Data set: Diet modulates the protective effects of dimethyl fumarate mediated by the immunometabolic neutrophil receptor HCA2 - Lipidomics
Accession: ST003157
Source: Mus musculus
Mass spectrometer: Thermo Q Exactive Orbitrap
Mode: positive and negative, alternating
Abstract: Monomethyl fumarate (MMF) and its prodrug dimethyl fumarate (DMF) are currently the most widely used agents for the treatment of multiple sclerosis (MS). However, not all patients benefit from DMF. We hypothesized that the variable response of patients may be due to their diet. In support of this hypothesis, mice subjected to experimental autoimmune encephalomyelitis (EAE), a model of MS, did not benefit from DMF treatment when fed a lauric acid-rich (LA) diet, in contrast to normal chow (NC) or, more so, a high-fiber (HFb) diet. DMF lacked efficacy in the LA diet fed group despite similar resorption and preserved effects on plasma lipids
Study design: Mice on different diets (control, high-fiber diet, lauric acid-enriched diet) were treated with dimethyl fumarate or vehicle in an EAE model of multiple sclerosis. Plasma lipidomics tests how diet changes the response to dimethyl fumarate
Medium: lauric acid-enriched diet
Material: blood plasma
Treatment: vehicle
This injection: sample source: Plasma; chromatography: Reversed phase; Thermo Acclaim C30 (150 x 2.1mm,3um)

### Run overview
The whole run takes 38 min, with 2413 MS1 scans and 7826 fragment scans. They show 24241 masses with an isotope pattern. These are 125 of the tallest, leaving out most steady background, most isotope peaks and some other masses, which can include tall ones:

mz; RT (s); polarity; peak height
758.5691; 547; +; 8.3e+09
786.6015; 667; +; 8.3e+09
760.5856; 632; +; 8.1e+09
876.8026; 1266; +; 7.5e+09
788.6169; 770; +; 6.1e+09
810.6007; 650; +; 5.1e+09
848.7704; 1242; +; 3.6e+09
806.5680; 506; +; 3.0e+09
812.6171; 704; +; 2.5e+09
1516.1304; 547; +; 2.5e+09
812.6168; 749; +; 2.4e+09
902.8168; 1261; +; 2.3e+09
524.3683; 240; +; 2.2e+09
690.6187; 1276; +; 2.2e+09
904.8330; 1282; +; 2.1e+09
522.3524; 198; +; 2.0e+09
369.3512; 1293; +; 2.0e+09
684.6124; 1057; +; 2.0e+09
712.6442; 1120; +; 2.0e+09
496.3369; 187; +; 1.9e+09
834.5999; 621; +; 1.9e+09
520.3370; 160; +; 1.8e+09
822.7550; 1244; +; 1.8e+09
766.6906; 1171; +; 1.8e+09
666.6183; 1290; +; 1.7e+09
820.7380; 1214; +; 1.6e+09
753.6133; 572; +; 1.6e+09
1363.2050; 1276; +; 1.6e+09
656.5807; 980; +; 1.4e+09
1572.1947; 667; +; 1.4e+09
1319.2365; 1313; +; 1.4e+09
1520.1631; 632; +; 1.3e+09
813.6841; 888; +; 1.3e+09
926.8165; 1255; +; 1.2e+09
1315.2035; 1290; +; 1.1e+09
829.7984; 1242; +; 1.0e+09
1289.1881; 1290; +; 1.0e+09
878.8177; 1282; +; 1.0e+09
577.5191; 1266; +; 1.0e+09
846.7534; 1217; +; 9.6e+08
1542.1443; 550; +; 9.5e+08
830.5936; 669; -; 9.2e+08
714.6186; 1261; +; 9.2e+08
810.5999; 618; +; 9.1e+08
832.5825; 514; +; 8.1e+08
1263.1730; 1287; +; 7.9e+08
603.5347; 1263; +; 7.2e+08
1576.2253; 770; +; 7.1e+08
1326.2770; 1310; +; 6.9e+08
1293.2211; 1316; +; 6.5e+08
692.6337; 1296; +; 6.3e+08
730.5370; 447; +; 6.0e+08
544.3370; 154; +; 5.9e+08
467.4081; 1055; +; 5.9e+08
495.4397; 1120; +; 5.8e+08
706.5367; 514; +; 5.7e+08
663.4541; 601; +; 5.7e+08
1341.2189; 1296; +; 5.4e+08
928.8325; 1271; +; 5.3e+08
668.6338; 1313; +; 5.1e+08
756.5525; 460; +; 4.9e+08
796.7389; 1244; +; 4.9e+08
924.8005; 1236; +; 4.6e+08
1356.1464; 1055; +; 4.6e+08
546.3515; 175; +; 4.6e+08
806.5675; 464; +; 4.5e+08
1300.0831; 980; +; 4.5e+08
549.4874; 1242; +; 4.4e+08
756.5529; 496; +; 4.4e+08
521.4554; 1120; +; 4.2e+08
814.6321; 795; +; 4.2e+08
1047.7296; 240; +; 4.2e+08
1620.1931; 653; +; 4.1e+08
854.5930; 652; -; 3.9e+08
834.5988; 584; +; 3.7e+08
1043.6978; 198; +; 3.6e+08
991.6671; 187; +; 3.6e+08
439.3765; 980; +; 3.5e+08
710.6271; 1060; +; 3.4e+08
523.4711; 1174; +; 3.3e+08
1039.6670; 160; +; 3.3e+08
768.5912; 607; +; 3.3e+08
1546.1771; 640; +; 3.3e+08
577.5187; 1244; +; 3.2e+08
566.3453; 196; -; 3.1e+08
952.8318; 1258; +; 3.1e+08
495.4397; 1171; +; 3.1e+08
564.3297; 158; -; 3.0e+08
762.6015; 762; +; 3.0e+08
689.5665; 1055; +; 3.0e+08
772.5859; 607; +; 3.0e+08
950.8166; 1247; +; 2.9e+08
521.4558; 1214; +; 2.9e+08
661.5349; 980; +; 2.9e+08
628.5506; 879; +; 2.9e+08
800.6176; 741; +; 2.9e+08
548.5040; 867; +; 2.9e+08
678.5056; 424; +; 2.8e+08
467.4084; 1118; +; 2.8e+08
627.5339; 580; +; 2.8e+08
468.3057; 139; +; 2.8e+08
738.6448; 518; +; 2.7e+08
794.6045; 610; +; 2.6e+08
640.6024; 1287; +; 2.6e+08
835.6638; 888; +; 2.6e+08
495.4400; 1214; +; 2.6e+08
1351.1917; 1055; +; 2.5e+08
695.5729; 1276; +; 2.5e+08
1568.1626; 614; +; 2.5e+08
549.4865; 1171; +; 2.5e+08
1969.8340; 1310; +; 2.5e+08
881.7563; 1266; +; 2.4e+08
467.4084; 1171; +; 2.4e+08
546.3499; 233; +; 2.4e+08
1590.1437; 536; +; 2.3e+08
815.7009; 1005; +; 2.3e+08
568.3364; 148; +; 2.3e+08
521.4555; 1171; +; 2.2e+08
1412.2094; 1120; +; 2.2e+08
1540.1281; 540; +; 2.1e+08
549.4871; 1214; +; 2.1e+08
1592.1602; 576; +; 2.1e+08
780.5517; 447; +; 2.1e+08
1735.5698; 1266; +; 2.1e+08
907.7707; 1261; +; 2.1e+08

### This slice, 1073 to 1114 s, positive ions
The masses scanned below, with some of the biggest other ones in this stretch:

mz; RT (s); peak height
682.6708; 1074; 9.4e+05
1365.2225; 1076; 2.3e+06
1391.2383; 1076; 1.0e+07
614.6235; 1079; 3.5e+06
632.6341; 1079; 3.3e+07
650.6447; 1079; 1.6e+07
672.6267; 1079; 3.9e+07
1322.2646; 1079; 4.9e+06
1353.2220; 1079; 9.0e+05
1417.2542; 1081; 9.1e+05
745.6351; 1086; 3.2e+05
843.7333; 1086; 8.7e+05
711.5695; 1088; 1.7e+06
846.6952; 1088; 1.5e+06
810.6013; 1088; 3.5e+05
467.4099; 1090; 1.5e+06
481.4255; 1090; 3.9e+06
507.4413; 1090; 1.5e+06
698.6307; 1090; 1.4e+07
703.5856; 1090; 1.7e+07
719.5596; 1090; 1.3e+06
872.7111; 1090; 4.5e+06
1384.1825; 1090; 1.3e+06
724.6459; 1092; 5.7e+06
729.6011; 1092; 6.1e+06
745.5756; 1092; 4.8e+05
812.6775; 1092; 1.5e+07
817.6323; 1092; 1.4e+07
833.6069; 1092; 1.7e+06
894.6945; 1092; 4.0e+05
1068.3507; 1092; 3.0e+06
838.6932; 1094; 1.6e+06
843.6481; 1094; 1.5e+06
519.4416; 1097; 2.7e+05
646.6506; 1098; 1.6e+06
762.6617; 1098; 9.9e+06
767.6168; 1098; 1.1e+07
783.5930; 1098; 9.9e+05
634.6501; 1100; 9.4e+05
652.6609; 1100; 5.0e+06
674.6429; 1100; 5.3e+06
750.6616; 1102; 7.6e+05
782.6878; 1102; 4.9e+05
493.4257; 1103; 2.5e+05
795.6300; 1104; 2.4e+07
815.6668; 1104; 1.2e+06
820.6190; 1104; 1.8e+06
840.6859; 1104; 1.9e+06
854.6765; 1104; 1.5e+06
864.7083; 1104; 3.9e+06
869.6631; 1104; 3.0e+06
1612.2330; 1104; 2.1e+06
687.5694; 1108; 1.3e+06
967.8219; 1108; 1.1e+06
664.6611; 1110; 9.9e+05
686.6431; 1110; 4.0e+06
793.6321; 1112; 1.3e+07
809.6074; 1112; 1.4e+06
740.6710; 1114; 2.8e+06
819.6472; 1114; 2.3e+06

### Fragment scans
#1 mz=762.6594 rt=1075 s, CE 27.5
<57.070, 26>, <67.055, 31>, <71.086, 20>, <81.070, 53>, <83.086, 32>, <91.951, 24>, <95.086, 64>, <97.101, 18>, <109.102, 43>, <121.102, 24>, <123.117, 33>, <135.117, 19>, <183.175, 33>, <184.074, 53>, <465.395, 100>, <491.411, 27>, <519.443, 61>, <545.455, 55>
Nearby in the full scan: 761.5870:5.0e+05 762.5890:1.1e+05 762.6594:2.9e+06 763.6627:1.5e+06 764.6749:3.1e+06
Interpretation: Lipid: TG 44:3 (C47H84O6, [M+NH4]+).
Annotated peaks:
57.070: C4H9+
67.055: C5H7+
71.086: C5H11+
81.070: C6H9+
83.086: C6H11+
95.086: C7H11+
97.101: C7H13+
109.102: C8H13+
121.102: C9H13+
123.117: C9H15+
135.117: C10H15+
183.175: C12H23O+
465.395: C29H53O4+
491.411: C31H55O4+
519.443: C33H59O4+
545.455: C35H61O4+

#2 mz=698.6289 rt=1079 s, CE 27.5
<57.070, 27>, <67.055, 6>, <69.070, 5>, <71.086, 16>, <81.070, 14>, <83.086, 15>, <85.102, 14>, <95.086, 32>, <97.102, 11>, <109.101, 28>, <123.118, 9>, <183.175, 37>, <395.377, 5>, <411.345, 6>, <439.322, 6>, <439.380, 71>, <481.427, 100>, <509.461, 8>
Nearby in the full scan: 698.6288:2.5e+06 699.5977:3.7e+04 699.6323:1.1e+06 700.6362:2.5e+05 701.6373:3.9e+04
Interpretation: Level 3: TG 39:0 | C42H80O6 | [M+NH4]+.
Annotated peaks:
57.070: C4H9+
67.055: C5H7+
69.070: C5H9+
71.086: C5H11+
81.070: C6H9+
83.086: C6H11+
85.102: C6H13+
95.086: C7H11+
97.102: C7H13+
109.101: C8H13+
123.118: C9H15+
183.175: C12H23O+
411.345: C25H47O4+
439.380: C27H51O4+
481.427: C30H57O4+
509.461: C32H61O4+ (C10H23NO2 lost)

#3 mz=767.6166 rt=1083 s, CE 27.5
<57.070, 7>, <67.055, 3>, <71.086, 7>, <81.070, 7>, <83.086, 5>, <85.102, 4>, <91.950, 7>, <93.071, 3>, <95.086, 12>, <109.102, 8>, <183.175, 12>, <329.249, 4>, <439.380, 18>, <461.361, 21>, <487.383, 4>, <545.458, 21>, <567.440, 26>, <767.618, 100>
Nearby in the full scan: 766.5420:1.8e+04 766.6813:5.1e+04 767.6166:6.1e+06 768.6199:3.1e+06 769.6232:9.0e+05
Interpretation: Appears at about the same time as scan 1, and together they fit one molecule, C47H84O6, as [M+NH4]+ there and [M+Na]+ here. So this ion is probably C47H84NaO6+.
Annotated peaks:
57.070: C4H9+
67.055: C5H7+
71.086: C5H11+
81.070: C6H9+
83.086: C6H11+
85.102: C6H13+
93.071: C7H9+
95.086: C7H11+
109.102: C8H13+
183.175: C12H23O+
329.249: C22H33O2+
487.383: C31H51O4+
567.440: C35H60NaO4+
767.618: C47H84NaO6+ precursor

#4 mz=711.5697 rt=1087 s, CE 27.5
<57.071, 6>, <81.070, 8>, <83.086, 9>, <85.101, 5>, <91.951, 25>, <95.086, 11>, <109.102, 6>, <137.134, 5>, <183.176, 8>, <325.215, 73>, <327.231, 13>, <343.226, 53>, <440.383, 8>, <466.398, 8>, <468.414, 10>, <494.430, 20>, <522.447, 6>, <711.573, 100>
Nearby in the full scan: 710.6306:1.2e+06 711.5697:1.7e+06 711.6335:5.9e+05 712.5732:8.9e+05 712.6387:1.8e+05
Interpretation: Low-mass fragments fit 137.134 C10H17+, 109.102 C8H13+, 95.086 C7H11+, 85.101 C6H13+, 83.086 C6H11+, 81.070 C6H9+, 57.071 C4H9+. Formula: undetermined. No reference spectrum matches.

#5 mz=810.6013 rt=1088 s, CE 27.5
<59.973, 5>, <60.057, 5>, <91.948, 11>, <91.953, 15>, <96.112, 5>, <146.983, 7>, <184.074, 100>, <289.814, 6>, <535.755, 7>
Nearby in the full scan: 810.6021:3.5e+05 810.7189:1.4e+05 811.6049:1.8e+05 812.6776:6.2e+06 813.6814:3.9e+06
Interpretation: Likely formula C46H84NO8P ([M+H]+, ion C46H85NO8P+). (p = 0.84).
Annotated peaks:
184.074: C5H15NO4P+

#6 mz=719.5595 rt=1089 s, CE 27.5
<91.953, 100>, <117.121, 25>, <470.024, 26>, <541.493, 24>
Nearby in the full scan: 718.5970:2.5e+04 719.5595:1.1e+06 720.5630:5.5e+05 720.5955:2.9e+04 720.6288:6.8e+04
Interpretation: Appears at about the same time as scan 2, and together they fit one molecule, C42H80O6, as [M+NH4]+ there and [M+K]+ here. So this ion is probably C42H80KO6+.

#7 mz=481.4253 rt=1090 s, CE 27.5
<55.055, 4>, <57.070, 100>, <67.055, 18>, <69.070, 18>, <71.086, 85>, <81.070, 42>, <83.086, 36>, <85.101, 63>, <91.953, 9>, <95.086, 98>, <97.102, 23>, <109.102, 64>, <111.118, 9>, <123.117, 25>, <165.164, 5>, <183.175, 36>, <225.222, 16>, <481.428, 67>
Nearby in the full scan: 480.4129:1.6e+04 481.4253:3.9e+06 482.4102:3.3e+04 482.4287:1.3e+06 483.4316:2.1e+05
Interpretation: Comes out with scan 2, which has this ion among its fragments, so it may be a piece broken off in the ion source. Without that clue: Best ion formula, uncertain: C30H57O4+.
Annotated peaks:
55.055: C4H7+
57.070: C4H9+
67.055: C5H7+
69.070: C5H9+
71.086: C5H11+
81.070: C6H9+
83.086: C6H11+
85.101: C6H13+
95.086: C7H11+
97.102: C7H13+
109.102: C8H13+
111.118: C8H15+
123.117: C9H15+
165.164: C12H21+
183.175: C12H23O+
225.222: C15H29O+
481.428: C30H57O4+ precursor

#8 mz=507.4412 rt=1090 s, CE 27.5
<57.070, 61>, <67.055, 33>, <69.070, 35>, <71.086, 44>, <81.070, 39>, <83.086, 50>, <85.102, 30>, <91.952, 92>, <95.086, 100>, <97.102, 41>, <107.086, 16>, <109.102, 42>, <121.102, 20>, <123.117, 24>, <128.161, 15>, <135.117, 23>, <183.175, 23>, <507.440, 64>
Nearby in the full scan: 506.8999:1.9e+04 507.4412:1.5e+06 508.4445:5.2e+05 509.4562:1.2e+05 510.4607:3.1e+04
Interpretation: Low-mass fragments fit 135.117 C10H15+, 123.117 C9H15+, 121.102 C9H13+, 109.102 C8H13+, 107.086 C8H11+, 97.102 C7H13+, 95.086 C7H11+, 85.102 C6H13+, 83.086 C6H11+, 81.070 C6H9+, 71.086 C5H11+, 69.070 C5H9+, 67.055 C5H7+, 57.070 C4H9+. Formula: undetermined. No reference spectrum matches.

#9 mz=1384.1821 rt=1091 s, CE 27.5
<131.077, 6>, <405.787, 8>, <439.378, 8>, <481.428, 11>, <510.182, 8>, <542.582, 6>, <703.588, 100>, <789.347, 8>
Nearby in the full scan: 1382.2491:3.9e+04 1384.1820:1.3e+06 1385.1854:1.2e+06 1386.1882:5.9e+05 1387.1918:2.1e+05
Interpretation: Elutes with scan 2, and the two masses fit one molecule, C42H80O6, as [M+NH4]+ there and [2M+Na]+ here. The ion is then C84H160NaO12+.

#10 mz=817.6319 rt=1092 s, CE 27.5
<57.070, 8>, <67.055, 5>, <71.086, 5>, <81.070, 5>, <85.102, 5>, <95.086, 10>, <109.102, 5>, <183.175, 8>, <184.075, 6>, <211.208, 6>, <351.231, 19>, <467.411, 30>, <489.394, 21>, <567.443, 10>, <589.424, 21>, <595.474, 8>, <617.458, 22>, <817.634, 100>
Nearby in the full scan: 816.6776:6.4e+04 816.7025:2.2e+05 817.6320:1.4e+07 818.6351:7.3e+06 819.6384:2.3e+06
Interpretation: Likely formula C51H86O6 ([M+Na]+, ion C51H86NaO6+). (p = 0.95).
Annotated peaks:
57.070: C4H9+
67.055: C5H7+
71.086: C5H11+
81.070: C6H9+
85.102: C6H13+
95.086: C7H11+
109.102: C8H13+
183.175: C12H23O+
211.208: C14H27O+
589.424: C37H58NaO4+
617.458: C39H62NaO4+
817.634: C51H86NaO6+ precursor

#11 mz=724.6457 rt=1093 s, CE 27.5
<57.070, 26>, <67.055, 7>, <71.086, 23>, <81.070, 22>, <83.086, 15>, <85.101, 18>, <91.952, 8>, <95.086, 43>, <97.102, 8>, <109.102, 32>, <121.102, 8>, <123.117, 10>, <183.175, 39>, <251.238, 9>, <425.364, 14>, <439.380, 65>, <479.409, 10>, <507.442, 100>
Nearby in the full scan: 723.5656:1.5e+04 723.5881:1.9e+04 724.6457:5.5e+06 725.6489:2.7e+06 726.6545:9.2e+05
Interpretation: [M+NH4]+ of TG 41:1, C44H82O6 (rule-based lipid annotation).
Annotated peaks:
57.070: C4H9+
67.055: C5H7+
71.086: C5H11+
81.070: C6H9+
83.086: C6H11+
85.101: C6H13+
95.086: C7H11+
97.102: C7H13+
109.102: C8H13+
121.102: C9H13+
123.117: C9H15+
183.175: C12H23O+
251.238: C17H31O+
425.364: C26H49O4+
439.380: C27H51O4+
479.409: C30H55O4+
507.442: C32H59O4+

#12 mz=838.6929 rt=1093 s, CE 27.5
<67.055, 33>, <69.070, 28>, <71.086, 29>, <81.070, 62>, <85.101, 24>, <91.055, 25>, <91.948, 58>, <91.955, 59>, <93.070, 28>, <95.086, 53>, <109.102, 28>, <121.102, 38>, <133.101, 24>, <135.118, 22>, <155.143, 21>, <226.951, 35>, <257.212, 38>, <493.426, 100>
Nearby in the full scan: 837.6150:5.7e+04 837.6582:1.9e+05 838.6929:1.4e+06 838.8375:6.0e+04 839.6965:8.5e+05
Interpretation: Likely formula C53H88O6 ([M+NH4]+, ion C53H92NO6+). (p = 0.91).
Annotated peaks:
67.055: C5H7+
69.070: C5H9+
71.086: C5H11+
81.070: C6H9+
85.101: C6H13+
91.055: C7H7+
93.070: C7H9+
95.086: C7H11+
109.102: C8H13+
121.102: C9H13+
133.101: C10H13+
135.118: C10H15+
155.143: C10H19O+
257.212: C15H29O3+
493.426: C31H57O4+

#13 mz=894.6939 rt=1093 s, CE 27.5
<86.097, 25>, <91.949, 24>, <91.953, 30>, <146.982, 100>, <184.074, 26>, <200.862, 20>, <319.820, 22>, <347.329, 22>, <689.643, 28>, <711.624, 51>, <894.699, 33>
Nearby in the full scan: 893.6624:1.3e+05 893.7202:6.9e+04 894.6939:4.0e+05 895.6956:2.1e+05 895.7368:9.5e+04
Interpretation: Best ion formula, uncertain: C52H97NO8P+. A better scan would help confirm this. Much of the strong signal is not assigned to this ion.

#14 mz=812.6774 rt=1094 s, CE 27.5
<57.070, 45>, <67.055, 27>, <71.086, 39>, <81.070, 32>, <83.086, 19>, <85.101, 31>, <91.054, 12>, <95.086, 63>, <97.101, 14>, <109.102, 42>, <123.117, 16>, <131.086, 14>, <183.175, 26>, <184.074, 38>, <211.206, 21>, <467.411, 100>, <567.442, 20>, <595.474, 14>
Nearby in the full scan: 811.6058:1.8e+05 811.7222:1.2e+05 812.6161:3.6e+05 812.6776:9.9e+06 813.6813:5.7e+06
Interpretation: Elutes with scan 10, and the two masses fit one molecule, C51H86O6, as [M+Na]+ there and [M+NH4]+ here. Level 3: TG 48:6 | C51H86O6 | [M+NH4]+.
Annotated peaks:
57.070: C4H9+
67.055: C5H7+
71.086: C5H11+
81.070: C6H9+
83.086: C6H11+
85.101: C6H13+
91.054: C7H7+
95.086: C7H11+
97.101: C7H13+
109.102: C8H13+
123.117: C9H15+
131.086: C10H11+
183.175: C12H23O+
211.206: C14H27O+
467.411: C29H55O4+
567.442: C37H59O4+
595.474: C39H63O4+

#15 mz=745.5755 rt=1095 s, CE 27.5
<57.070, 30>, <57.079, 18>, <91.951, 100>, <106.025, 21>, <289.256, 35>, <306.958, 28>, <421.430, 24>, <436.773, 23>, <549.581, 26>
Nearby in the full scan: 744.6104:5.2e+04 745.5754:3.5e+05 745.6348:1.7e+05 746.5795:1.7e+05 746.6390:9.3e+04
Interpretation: Elutes with scan 11, and the two masses fit one molecule, C44H82O6, as [M+NH4]+ there and [M+K]+ here. That would make the ion C44H82KO6+.

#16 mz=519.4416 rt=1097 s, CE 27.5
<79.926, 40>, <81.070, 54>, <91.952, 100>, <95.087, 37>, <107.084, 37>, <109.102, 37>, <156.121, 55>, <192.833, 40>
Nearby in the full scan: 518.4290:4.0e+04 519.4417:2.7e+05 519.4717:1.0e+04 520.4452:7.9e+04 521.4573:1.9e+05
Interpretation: Best ion formula, uncertain: C33H59O4+. Possibly formed in the source. Much of the strong signal is not assigned to this ion.

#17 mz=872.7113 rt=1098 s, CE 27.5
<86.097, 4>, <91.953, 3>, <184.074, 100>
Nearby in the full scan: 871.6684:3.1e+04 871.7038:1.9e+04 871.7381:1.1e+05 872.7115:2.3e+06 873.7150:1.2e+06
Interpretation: Likely formula C50H98NO8P ([M+H]+, ion C50H99NO8P+). (p = 1.00). Likely class: Glycerophospholipids.
Annotated peaks:
86.097: C5H12N+
184.074: C5H15NO4P+

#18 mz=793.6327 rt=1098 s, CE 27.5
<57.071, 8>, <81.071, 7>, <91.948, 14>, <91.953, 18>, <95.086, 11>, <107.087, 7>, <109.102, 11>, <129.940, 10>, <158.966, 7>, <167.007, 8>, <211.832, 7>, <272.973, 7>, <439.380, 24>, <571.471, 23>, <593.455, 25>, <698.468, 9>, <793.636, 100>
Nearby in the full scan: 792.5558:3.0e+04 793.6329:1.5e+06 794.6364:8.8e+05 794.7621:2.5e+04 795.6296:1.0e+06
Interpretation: Best ion formula, uncertain: C49H86NaO6+.
Annotated peaks:
57.071: C4H9+
81.071: C6H9+
95.086: C7H11+
107.087: C8H11+
109.102: C8H13+
593.455: C37H62NaO4+
793.636: C49H86NaO6+ precursor

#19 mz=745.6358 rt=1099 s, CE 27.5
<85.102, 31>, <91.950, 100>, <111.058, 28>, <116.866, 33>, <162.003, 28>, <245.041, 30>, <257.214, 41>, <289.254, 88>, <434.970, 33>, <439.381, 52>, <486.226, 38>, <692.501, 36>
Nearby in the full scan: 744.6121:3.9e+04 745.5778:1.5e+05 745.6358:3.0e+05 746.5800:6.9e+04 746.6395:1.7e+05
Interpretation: Best ion formula, uncertain: C47H85O6+. Much of the strong signal is not assigned to this ion.

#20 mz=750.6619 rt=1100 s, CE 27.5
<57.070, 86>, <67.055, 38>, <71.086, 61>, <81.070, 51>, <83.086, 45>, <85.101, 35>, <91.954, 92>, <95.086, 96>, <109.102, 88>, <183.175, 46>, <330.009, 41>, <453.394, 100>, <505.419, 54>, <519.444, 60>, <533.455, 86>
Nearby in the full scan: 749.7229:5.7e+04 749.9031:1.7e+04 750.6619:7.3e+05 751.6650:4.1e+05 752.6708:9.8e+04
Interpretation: triacylglycerol; TG 43:2; C46H84O6; [M+NH4]+.
Annotated peaks:
57.070: C4H9+
67.055: C5H7+
71.086: C5H11+
81.070: C6H9+
83.086: C6H11+
85.101: C6H13+
95.086: C7H11+
109.102: C8H13+
183.175: C12H23O+
453.394: C28H53O4+
519.444: C33H59O4+
533.455: C34H61O4+

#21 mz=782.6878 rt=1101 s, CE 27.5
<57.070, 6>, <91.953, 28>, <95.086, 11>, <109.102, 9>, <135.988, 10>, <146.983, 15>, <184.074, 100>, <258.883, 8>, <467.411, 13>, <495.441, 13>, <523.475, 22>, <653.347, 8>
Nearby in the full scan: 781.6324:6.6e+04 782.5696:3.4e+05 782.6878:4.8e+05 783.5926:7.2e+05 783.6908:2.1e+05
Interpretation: Low-mass fragments fit 109.102 C8H13+, 95.086 C7H11+, 57.070 C4H9+. Formula: undetermined. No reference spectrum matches.

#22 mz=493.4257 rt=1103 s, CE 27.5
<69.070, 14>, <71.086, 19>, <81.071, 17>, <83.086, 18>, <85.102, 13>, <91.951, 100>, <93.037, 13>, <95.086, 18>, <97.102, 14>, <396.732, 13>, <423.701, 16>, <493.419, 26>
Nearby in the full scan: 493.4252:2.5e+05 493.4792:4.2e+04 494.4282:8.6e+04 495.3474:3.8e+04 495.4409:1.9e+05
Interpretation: Best ion formula, uncertain: C31H57O4+. A better scan would help confirm this.

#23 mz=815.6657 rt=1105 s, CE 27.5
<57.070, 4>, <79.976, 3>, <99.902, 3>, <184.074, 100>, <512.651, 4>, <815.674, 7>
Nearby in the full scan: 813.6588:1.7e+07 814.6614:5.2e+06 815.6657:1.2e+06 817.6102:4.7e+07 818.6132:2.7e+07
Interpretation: Probably PC O-38:3, C46H88NO7P, as [M+NH4]+. (p = 0.81).
Annotated peaks:
184.074: C5H15NO4P+
815.674: C46H92N2O7P+ precursor

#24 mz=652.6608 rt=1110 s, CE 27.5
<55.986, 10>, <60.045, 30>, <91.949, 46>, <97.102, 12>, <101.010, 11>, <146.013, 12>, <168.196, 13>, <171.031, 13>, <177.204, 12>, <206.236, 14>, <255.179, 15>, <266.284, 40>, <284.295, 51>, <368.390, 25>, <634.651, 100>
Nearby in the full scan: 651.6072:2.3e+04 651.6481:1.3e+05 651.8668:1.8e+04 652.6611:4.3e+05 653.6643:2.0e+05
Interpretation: Likely formula C42H85NO3 ([M+H]+, ion C42H86NO3+). (p = 0.96). Likely class: Sphingolipids.
Annotated peaks:
60.045: C2H6NO+
97.102: C7H13+
266.284: C18H36N+
284.295: C18H38NO+
368.390: C24H50NO+
634.651: C42H84NO2+ (H2O lost)

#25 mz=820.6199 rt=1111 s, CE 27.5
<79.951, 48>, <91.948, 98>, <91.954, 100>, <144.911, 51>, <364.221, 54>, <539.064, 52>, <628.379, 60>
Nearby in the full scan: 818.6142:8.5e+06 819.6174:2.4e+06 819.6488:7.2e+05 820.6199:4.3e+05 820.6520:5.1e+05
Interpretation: Comes out with scan 23, and together they fit one molecule, C46H88NO7P, as [M+NH4]+ there and [M+Na]+ here. That would make the ion C46H88NNaO7P+.

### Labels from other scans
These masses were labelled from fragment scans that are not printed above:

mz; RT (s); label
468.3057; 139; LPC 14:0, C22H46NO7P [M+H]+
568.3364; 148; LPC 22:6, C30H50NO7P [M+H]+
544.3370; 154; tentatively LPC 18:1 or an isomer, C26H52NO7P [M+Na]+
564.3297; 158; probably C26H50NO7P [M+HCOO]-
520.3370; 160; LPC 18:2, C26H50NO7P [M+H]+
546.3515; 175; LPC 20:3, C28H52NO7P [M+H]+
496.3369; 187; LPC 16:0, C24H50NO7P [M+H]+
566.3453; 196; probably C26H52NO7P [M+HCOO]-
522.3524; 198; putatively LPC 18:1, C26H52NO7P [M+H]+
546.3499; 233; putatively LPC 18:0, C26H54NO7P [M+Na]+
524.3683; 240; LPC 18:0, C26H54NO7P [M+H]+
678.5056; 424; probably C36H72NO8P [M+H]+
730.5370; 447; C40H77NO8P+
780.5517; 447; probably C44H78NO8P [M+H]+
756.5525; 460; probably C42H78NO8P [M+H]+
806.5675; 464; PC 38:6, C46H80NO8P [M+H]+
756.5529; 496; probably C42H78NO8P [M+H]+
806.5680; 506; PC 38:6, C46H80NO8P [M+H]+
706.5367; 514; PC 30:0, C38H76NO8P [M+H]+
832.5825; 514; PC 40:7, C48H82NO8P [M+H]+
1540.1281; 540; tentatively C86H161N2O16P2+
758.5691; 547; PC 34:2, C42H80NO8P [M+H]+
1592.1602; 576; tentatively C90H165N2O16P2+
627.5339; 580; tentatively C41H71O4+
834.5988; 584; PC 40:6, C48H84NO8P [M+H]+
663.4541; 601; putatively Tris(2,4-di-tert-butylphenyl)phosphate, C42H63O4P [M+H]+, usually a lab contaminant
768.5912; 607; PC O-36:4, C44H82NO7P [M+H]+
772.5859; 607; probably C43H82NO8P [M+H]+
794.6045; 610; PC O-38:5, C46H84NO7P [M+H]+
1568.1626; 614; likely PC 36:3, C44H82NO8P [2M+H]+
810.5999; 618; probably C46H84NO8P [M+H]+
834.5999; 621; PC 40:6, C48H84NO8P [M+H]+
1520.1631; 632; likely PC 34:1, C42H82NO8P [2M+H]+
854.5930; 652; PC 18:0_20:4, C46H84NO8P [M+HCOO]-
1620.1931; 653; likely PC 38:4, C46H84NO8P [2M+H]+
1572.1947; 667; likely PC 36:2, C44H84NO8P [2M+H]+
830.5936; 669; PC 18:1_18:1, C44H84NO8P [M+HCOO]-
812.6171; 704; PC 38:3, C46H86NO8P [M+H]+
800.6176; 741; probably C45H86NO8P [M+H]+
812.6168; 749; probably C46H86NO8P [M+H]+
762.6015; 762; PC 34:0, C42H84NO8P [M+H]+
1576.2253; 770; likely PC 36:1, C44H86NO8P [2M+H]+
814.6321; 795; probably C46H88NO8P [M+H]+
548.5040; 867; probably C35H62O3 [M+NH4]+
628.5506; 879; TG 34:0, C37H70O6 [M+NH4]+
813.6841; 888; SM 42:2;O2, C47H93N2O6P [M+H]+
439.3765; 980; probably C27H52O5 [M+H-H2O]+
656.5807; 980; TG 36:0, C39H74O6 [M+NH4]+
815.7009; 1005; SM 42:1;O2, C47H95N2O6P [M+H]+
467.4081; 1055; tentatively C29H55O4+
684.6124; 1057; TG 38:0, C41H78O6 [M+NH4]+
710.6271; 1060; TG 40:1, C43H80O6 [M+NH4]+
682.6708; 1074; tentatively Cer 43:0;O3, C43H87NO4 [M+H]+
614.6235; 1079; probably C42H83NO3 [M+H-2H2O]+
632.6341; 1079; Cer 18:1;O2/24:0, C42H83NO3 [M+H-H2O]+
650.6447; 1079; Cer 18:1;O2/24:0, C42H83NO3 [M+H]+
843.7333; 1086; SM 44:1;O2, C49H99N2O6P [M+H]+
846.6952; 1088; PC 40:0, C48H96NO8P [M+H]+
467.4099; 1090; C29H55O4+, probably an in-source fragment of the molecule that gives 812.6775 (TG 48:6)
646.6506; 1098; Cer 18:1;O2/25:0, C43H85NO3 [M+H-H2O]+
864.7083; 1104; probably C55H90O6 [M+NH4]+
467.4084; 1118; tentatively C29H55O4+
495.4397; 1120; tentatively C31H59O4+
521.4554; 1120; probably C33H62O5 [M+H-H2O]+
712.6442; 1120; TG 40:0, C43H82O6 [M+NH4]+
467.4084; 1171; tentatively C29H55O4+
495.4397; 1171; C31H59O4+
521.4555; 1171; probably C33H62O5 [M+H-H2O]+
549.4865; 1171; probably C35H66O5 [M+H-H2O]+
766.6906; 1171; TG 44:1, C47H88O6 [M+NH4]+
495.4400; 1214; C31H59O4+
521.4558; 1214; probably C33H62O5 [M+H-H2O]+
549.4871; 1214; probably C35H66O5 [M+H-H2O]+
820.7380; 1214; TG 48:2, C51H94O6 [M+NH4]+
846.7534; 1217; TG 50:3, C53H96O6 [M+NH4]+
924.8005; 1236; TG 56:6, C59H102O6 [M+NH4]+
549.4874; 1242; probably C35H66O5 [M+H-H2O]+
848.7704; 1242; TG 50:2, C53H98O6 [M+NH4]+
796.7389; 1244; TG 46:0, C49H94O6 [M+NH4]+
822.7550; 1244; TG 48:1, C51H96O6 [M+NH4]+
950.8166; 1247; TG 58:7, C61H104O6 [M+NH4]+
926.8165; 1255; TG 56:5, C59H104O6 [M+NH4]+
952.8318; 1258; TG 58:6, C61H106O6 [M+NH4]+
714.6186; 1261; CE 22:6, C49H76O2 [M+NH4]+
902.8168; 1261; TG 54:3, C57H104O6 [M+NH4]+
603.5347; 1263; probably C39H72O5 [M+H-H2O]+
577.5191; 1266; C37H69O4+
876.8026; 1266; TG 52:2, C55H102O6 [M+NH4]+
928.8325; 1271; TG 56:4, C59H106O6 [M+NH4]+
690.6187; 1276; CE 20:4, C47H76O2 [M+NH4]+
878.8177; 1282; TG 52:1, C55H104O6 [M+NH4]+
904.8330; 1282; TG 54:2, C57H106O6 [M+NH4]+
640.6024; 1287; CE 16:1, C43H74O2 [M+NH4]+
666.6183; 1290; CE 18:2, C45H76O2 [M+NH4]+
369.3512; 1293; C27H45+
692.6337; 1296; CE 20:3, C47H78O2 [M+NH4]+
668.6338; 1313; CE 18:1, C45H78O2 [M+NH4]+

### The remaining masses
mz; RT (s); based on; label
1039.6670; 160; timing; probably [2M+H]+ of the molecule that gives 520.3370 (LPC 18:2)
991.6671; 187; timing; probably [2M+H]+ of the molecule that gives 496.3369 (LPC 16:0)
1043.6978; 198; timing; probably [2M+H]+ of the molecule that gives 522.3524 (putatively LPC 18:1)
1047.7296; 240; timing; probably [2M+H]+ of the molecule that gives 524.3683 (LPC 18:0)
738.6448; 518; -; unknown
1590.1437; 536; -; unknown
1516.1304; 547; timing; probably [2M+H]+ of the molecule that gives 758.5691 (PC 34:2)
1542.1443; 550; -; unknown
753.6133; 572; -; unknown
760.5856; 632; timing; probably [M+H]+ of the molecule that gives 1520.1631 (likely PC 34:1)
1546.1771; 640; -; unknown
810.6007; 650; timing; probably [M+H]+ of the molecule that gives 1620.1931 (likely PC 38:4)
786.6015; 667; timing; probably [M+H]+ of the molecule that gives 1572.1947 (likely PC 36:2)
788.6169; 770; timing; probably [M+H]+ of the molecule that gives 1576.2253 (likely PC 36:1)
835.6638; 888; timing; probably [M+Na]+ of the molecule that gives 813.6841 (SM 42:2;O2)
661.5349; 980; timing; probably [M+Na]+ of the molecule that gives 656.5807 (TG 36:0)
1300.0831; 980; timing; probably [2M+Na]+ of the molecule that gives 656.5807 (TG 36:0)
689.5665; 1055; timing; probably [M+Na]+ of the molecule that gives 684.6124 (TG 38:0)
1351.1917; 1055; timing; probably [2M+NH4]+ of the molecule that gives 684.6124 (TG 38:0)
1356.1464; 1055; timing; probably [2M+Na]+ of the molecule that gives 684.6124 (TG 38:0)
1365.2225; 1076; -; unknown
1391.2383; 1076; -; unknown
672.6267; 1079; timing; probably [M+Na]+ of the molecule that gives 650.6447 (Cer 18:1;O2/24:0)
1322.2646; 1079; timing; probably [2M+Na]+ of the molecule that gives 650.6447 (Cer 18:1;O2/24:0)
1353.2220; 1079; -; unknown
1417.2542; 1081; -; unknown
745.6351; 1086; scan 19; tentatively C47H85O6+ (the spectrum may be mixed)
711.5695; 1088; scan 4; unknown
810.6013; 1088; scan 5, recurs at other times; probably C46H84NO8P [M+H]+ (perhaps background, or a peak's tail)
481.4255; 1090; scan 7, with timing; C30H57O4+, probably an in-source fragment of the molecule that gives 698.6307 (TG 39:0)
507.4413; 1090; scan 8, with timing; probably an in-source fragment of the molecule that gives 724.6459 (TG 41:1)
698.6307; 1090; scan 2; TG 39:0, C42H80O6 [M+NH4]+
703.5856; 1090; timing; probably [M+Na]+ of the molecule that gives 698.6307 (TG 39:0)
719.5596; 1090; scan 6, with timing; probably [M+K]+ of the molecule that gives 698.6307 (TG 39:0)
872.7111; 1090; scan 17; probably C50H98NO8P [M+H]+
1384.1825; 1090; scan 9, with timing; probably [2M+Na]+ of the molecule that gives 698.6307 (TG 39:0)
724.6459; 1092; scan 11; TG 41:1, C44H82O6 [M+NH4]+
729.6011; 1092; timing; probably [M+Na]+ of the molecule that gives 724.6459 (TG 41:1)
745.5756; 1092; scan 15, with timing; probably [M+K]+ of the molecule that gives 724.6459 (TG 41:1)
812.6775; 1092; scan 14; TG 48:6, C51H86O6 [M+NH4]+
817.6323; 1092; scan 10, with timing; probably [M+Na]+ of the molecule that gives 812.6775 (TG 48:6)
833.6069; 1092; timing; probably [M+K]+ of the molecule that gives 812.6775 (TG 48:6)
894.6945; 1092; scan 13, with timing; tentatively C52H97NO8P+ (the spectrum may be mixed), though it may just be [M+Na]+ of the molecule that gives 872.7111 (C50H98NO8P)
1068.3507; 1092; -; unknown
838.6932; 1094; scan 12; probably C53H88O6 [M+NH4]+
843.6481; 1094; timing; probably [M+Na]+ of the molecule that gives 838.6932 (C53H88O6)
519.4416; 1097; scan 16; tentatively C33H59O4+ (the spectrum may be mixed)
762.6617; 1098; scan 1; TG 44:3, C47H84O6 [M+NH4]+
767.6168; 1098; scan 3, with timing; probably [M+Na]+ of the molecule that gives 762.6617 (TG 44:3)
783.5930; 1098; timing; probably [M+K]+ of the molecule that gives 762.6617 (TG 44:3)
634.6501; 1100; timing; probably [M+H-H2O]+ of the molecule that gives 652.6609 (C42H85NO3)
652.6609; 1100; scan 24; probably C42H85NO3 [M+H]+
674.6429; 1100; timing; probably [M+Na]+ of the molecule that gives 652.6609 (C42H85NO3)
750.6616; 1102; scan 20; TG 43:2, C46H84O6 [M+NH4]+
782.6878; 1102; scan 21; unknown
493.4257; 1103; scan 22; tentatively C31H57O4+
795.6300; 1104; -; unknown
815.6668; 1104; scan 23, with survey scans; probably an isotope peak of 812.6559, and not the ion that its scan alone suggests
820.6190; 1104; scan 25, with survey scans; probably an isotope peak of 817.6106, and not the ion that its scan alone suggests
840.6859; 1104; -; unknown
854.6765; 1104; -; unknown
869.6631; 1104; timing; probably [M+Na]+ of the molecule that gives 864.7083 (C55H90O6)
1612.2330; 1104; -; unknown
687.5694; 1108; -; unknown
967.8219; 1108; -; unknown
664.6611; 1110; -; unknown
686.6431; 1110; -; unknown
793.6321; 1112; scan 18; tentatively C49H86NaO6+
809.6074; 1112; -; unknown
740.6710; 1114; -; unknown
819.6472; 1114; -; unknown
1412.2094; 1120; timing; probably [2M+Na]+ of the molecule that gives 712.6442 (TG 40:0)
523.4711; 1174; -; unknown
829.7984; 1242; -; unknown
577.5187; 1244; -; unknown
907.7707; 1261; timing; probably [M+Na]+ of the molecule that gives 902.8168 (TG 54:3)
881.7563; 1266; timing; probably [M+Na]+ of the molecule that gives 876.8026 (TG 52:2)
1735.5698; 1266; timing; probably [2M+NH4]+ of the molecule that gives 876.8026 (TG 52:2)
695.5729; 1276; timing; probably [M+Na]+ of the molecule that gives 690.6187 (CE 20:4)
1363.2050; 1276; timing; probably [2M+NH4]+ of the molecule that gives 690.6187 (CE 20:4)
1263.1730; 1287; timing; probably [2M+NH4]+ of the molecule that gives 640.6024 (CE 16:1)
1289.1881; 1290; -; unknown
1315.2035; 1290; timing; probably [2M+NH4]+ of the molecule that gives 666.6183 (CE 18:2)
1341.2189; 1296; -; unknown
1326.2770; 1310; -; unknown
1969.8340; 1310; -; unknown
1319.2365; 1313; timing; probably [2M+NH4]+ of the molecule that gives 668.6338 (CE 18:1)
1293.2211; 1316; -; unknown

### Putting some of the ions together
- At 160 s, 2 masses probably come from one molecule, LPC 18:2 (C26H50NO7P): 520.3370 [M+H]+ and 1039.6670 [2M+H]+.
- At 187 s, 2 masses probably come from one molecule, LPC 16:0 (C24H50NO7P): 496.3369 [M+H]+ and 991.6671 [2M+H]+.
- At 198 s, 2 masses probably come from one molecule, putatively LPC 18:1 (C26H52NO7P): 522.3524 [M+H]+ and 1043.6978 [2M+H]+.
- At 240 s, 2 masses probably come from one molecule, LPC 18:0 (C26H54NO7P): 524.3683 [M+H]+ and 1047.7296 [2M+H]+.
- At 547 s, 2 masses probably come from one molecule, PC 34:2 (C42H80NO8P): 758.5691 [M+H]+ and 1516.1304 [2M+H]+.
- At 632 s, 2 masses probably come from one molecule, likely PC 34:1 (C42H82NO8P): 1520.1631 [2M+H]+ and 760.5856 [M+H]+.
- At 653 s, 2 masses probably come from one molecule, likely PC 38:4 (C46H84NO8P): 1620.1931 [2M+H]+ and 810.6007 [M+H]+.
- At 667 s, 2 masses probably come from one molecule, likely PC 36:2 (C44H84NO8P): 1572.1947 [2M+H]+ and 786.6015 [M+H]+.
- At 770 s, 2 masses probably come from one molecule, likely PC 36:1 (C44H86NO8P): 1576.2253 [2M+H]+ and 788.6169 [M+H]+.
- At 888 s, 2 masses probably come from one molecule, SM 42:2;O2 (C47H93N2O6P): 813.6841 [M+H]+ and 835.6638 [M+Na]+.
- At 980 s, 3 masses probably come from one molecule, TG 36:0 (C39H74O6): 656.5807 [M+NH4]+, 661.5349 [M+Na]+ and 1300.0831 [2M+Na]+.
- At 1057 s, 4 masses probably come from one molecule, TG 38:0 (C41H78O6): 684.6124 [M+NH4]+, 689.5665 [M+Na]+, 1356.1464 [2M+Na]+ and 1351.1917 [2M+NH4]+.
- At 1079 s, 3 masses probably come from one molecule, Cer 18:1;O2/24:0 (C42H83NO3): 650.6447 [M+H]+, 672.6267 [M+Na]+ and 1322.2646 [2M+Na]+.
- At 1090 s, 5 masses probably come from one molecule, TG 39:0 (C42H80O6): 698.6307 [M+NH4]+, 703.5856 [M+Na]+, 719.5596 [M+K]+, 1384.1825 [2M+Na]+ and 481.4255 fragment.
- At 1092 s, 4 masses probably come from one molecule, TG 48:6 (C51H86O6): 812.6775 [M+NH4]+, 817.6323 [M+Na]+, 833.6069 [M+K]+ and 467.4099 fragment.
- At 1092 s, 4 masses probably come from one molecule, TG 41:1 (C44H82O6): 724.6459 [M+NH4]+, 729.6011 [M+Na]+, 745.5756 [M+K]+ and 507.4413 fragment.
- At 1094 s, 2 masses probably come from one molecule, C53H88O6: 838.6932 [M+NH4]+ and 843.6481 [M+Na]+.
- At 1098 s, 3 masses probably come from one molecule, TG 44:3 (C47H84O6): 762.6617 [M+NH4]+, 767.6168 [M+Na]+ and 783.5930 [M+K]+.
- At 1100 s, 3 masses probably come from one molecule, C42H85NO3: 652.6609 [M+H]+, 674.6429 [M+Na]+ and 634.6501 [M+H-H2O]+.
- At 1104 s, 2 masses probably come from one molecule, C55H90O6: 864.7083 [M+NH4]+ and 869.6631 [M+Na]+.
- At 1120 s, 2 masses probably come from one molecule, TG 40:0 (C43H82O6): 712.6442 [M+NH4]+ and 1412.2094 [2M+Na]+.
- At 1261 s, 2 masses probably come from one molecule, TG 54:3 (C57H104O6): 902.8168 [M+NH4]+ and 907.7707 [M+Na]+.
- At 1266 s, 3 masses probably come from one molecule, TG 52:2 (C55H102O6): 876.8026 [M+NH4]+, 881.7563 [M+Na]+ and 1735.5698 [2M+NH4]+.
- At 1276 s, 3 masses probably come from one molecule, CE 20:4 (C47H76O2): 690.6187 [M+NH4]+, 695.5729 [M+Na]+ and 1363.2050 [2M+NH4]+.
- At 1287 s, 2 masses probably come from one molecule, CE 16:1 (C43H74O2): 640.6024 [M+NH4]+ and 1263.1730 [2M+NH4]+.
- At 1290 s, 2 masses probably come from one molecule, CE 18:2 (C45H76O2): 666.6183 [M+NH4]+ and 1315.2035 [2M+NH4]+.
- At 1313 s, 2 masses probably come from one molecule, CE 18:1 (C45H78O2): 668.6338 [M+NH4]+ and 1319.2365 [2M+NH4]+.